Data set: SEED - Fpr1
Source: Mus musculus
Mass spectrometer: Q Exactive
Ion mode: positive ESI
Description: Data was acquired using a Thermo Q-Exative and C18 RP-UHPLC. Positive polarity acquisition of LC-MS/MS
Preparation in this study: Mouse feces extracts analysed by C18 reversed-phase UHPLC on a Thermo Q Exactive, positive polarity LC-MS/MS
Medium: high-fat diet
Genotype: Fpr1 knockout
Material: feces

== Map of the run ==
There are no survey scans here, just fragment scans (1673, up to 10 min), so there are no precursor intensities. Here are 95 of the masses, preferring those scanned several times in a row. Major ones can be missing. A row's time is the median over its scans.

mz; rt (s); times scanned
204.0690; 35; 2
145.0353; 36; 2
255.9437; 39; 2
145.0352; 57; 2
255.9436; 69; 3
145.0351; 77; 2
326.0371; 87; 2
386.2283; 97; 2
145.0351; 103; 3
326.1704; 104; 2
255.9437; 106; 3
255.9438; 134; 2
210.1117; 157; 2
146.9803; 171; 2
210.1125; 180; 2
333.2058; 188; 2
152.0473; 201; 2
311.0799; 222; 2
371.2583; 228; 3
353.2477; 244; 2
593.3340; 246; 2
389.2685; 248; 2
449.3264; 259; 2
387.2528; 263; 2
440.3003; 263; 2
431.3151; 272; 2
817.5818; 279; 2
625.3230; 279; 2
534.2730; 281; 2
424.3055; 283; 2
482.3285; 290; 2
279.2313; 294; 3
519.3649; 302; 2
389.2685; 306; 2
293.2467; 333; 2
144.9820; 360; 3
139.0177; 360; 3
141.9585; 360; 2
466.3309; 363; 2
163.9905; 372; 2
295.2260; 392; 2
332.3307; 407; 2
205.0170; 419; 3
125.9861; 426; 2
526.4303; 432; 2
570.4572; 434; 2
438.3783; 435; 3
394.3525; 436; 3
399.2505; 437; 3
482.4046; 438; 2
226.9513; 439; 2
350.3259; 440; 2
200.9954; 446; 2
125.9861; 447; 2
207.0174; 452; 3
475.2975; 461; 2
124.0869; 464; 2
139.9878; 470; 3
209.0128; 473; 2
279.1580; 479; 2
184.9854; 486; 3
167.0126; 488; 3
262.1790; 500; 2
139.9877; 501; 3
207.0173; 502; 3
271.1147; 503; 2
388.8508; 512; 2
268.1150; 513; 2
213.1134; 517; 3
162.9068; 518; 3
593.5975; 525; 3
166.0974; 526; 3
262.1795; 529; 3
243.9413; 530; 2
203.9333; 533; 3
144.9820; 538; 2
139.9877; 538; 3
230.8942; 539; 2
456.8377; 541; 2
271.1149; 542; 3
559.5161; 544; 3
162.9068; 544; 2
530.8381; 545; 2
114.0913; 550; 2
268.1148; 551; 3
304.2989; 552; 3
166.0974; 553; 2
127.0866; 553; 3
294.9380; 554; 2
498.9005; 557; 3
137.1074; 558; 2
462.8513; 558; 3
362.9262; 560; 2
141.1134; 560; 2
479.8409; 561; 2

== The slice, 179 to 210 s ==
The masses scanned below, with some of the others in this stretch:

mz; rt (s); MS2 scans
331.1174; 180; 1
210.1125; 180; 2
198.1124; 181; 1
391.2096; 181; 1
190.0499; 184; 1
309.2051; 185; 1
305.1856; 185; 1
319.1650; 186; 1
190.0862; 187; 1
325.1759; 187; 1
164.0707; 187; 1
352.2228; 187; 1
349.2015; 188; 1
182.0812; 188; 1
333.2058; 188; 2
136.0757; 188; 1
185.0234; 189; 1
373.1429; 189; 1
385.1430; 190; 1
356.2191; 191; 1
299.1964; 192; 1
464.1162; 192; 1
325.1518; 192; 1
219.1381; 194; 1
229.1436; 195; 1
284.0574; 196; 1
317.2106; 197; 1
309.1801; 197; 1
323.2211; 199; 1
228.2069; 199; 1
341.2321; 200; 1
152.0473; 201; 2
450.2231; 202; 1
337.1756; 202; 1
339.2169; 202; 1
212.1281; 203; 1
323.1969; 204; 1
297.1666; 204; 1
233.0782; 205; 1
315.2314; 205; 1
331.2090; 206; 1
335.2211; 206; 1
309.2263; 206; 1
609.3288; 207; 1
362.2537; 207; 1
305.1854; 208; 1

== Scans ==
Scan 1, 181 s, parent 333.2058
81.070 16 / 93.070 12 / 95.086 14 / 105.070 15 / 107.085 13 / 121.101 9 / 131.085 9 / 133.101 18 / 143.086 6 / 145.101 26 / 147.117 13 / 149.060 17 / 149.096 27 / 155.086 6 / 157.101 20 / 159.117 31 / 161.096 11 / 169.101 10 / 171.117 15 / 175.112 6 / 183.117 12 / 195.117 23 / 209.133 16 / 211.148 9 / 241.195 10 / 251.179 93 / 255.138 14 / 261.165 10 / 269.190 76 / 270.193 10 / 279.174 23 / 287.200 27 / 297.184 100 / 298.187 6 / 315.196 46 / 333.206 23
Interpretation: Likely formula C20H28O4 ([M+H]+, ion C20H29O4+).

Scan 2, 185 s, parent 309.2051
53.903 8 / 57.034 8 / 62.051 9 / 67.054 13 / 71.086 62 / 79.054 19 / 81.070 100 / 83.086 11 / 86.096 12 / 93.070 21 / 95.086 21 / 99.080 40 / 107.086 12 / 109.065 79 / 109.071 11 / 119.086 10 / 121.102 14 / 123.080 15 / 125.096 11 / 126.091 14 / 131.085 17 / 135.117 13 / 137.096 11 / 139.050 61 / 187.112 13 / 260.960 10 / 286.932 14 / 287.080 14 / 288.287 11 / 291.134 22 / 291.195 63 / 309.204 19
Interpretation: Level 4: C18H29O4+.

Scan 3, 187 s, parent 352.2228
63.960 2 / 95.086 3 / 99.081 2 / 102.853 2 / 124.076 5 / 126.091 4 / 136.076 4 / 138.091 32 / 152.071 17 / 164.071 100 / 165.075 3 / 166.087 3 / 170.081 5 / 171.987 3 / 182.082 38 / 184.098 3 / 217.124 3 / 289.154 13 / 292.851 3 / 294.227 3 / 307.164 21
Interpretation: Losses from the precursor: C2H7N to 307.164. Best ion formula, uncertain: C18H30N3O4+.

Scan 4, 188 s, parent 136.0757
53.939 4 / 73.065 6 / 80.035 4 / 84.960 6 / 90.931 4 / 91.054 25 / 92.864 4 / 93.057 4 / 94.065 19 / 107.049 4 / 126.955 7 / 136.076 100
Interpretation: Losses from the precursor: C2H2O to 94.065, CH3NO to 91.054. Best ion formula, uncertain: C8H10NO+.

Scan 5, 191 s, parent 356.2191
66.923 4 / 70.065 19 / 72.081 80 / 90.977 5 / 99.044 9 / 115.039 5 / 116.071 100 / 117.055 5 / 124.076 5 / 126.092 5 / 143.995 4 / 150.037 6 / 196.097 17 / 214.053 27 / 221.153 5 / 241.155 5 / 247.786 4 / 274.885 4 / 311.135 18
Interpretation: Likely formula C17H29N3O5 ([M+H]+, ion C17H30N3O5+). Likely class: Carboxylic acids and derivatives.

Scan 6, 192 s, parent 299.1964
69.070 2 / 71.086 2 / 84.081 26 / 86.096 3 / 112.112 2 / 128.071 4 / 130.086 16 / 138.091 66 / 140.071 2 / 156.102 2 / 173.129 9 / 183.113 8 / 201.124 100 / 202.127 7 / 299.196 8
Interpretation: Best ion formula, uncertain: C15H27N2O4+. Likely class: Carboxylic acids and derivatives.

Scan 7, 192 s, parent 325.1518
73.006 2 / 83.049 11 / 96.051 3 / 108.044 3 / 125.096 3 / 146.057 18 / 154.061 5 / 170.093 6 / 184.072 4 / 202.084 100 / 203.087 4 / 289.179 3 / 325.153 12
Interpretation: Ion formula C17H22N2NaO3+; adduct and structure open. Another ion of the same compound would help confirm this.

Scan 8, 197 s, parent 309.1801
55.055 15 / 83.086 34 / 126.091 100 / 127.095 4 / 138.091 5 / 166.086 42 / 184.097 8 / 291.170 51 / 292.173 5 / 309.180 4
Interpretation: Formula C16H24N2O4 ([M+H]+), rings plus double bonds: 6. No structure assigned.

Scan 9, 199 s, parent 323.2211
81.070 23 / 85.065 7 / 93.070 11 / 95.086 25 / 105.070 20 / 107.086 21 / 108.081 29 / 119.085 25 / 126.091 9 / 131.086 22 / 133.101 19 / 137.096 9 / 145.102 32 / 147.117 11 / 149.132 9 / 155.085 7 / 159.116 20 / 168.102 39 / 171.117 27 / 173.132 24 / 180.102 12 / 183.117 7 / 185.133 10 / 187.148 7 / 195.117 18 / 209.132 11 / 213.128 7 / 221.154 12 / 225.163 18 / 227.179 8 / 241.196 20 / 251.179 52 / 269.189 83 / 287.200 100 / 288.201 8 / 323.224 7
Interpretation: Likely formula C19H30O4 ([M+H]+, ion C19H31O4+).

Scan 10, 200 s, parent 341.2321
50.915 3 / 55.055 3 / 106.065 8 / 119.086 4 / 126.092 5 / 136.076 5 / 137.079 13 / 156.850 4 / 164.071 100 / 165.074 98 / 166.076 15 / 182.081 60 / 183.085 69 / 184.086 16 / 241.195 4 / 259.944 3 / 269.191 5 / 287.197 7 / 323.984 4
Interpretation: Best ion formula, uncertain: C19H33O5+. Another ion of the same compound would help confirm this. Some main peaks are unassigned, so the spectrum may be mixed.

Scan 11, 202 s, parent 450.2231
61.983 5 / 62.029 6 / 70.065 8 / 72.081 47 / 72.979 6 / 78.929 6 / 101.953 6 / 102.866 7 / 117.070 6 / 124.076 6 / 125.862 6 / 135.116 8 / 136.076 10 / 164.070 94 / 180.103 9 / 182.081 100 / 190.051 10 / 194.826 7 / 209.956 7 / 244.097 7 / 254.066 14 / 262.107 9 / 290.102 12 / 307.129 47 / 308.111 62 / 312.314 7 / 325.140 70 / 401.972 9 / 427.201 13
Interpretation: Best ion formula, uncertain: C22H32N3O7+.

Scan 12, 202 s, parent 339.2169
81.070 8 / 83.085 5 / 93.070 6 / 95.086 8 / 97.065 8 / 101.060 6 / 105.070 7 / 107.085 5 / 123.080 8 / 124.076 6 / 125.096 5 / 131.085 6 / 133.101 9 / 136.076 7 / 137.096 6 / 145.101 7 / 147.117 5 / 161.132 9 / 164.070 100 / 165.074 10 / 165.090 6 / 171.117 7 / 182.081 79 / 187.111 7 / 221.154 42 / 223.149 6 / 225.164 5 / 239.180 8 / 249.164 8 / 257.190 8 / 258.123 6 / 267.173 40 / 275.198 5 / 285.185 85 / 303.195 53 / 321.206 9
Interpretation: Losses from the precursor: 2 H2O to 303.195, 3 H2O to 285.185. Low-mass fragments fit 136.076 C8H10NO+, 133.101 C10H13+, 97.065 C6H9O+, 95.086 C7H11+, 81.070 C6H9+.

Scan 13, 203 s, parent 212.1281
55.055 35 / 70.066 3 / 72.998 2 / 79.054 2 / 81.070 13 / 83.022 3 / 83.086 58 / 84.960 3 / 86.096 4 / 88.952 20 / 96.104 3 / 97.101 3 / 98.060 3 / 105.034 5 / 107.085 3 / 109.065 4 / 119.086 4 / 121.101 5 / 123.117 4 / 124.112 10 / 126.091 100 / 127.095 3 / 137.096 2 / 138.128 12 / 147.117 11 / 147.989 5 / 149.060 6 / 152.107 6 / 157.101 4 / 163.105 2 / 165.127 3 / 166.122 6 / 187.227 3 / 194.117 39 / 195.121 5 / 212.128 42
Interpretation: Ion formula C11H18NO3+; adduct and structure open.

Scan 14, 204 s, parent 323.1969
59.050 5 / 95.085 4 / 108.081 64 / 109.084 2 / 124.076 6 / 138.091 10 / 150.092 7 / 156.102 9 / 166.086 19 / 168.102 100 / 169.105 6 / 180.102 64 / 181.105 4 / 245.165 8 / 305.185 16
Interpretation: Best ion formula, uncertain: C17H27N2O4+.

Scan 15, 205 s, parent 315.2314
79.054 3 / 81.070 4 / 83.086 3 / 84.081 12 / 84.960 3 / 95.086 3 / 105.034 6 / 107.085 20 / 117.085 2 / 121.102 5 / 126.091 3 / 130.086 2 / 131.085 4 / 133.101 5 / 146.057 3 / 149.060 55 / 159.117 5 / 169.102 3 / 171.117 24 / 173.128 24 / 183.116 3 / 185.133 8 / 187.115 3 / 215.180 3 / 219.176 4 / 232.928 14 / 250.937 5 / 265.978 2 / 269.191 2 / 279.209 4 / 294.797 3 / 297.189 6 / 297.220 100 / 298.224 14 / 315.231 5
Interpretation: Formula only (level 4): C21H30O2, [M+H]+.

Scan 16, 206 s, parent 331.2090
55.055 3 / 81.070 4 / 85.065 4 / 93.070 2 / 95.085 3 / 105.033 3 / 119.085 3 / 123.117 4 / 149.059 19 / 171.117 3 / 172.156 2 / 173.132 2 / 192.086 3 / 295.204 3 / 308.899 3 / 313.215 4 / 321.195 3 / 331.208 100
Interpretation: Ion formula C15H32NaO6+; adduct and structure open. Another ion of the same compound would help confirm this.

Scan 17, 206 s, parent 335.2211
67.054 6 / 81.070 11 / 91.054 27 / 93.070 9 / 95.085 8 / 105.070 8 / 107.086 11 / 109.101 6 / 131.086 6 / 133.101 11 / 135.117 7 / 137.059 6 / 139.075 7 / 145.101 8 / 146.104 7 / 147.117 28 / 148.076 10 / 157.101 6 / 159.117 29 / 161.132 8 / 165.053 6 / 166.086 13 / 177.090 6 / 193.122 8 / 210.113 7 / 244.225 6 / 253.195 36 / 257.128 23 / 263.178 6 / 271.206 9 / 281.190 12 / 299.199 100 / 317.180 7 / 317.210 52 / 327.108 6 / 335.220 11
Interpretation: Ion formula C20H31O4+; adduct and structure open.

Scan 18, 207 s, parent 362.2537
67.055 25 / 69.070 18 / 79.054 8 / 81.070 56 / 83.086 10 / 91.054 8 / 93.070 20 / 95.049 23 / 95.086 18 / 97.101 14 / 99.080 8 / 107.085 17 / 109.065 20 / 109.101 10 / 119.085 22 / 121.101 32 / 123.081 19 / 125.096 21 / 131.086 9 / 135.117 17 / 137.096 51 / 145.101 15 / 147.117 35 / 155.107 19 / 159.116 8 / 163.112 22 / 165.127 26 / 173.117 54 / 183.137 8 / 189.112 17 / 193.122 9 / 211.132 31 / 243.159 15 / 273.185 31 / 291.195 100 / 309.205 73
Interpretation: Ion formula C18H36NO6+; adduct and structure open.

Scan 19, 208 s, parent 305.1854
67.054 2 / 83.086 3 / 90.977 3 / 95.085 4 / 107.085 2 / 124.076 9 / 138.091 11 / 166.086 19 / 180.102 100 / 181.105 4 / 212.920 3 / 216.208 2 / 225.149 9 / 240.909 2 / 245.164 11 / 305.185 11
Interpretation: Ion formula C17H25N2O3+; adduct and structure open.

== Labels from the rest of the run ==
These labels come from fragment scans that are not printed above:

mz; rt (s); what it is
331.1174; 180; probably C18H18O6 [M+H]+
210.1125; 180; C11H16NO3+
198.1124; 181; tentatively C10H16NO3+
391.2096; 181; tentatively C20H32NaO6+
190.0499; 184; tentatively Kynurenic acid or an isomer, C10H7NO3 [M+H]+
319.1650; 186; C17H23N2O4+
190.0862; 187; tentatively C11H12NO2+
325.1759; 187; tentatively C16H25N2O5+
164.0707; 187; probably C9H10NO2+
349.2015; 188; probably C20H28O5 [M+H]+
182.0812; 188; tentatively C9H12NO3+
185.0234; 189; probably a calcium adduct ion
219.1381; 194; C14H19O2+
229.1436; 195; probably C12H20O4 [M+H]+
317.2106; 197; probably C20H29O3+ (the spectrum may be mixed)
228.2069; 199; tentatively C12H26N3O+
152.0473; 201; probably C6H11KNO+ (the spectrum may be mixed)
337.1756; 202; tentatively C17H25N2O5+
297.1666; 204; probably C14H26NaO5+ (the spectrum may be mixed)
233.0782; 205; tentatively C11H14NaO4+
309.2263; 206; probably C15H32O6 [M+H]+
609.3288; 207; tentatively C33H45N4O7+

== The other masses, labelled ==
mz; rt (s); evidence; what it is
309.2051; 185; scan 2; C18H29O4+
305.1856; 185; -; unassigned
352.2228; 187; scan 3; tentatively C18H30N3O4+
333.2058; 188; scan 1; probably C20H28O4 [M+H]+
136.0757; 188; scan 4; tentatively C8H10NO+
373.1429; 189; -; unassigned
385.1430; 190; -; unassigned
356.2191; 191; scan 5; probably C17H29N3O5 [M+H]+
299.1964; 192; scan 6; tentatively C15H27N2O4+
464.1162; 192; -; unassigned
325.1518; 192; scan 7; probably C17H22N2NaO3+
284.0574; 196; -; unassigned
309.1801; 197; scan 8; probably C16H24N2O4 [M+H]+
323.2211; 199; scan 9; probably C19H30O4 [M+H]+
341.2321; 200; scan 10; tentatively C19H33O5+ (the spectrum may be mixed)
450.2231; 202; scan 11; tentatively C22H32N3O7+
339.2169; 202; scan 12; unassigned
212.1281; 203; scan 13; C11H18NO3+
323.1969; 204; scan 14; tentatively C17H27N2O4+
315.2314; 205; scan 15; probably C21H30O2 [M+H]+
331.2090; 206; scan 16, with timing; probably [M+Na]+ of the molecule that gives 309.2263 (C15H32O6)
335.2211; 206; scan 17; C20H31O4+
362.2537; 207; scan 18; C18H36NO6+
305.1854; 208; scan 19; C17H25N2O3+

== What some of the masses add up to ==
- At 206 s, 2 masses probably come from one molecule, C15H32O6: 309.2263 [M+H]+ and 331.2090 [M+Na]+.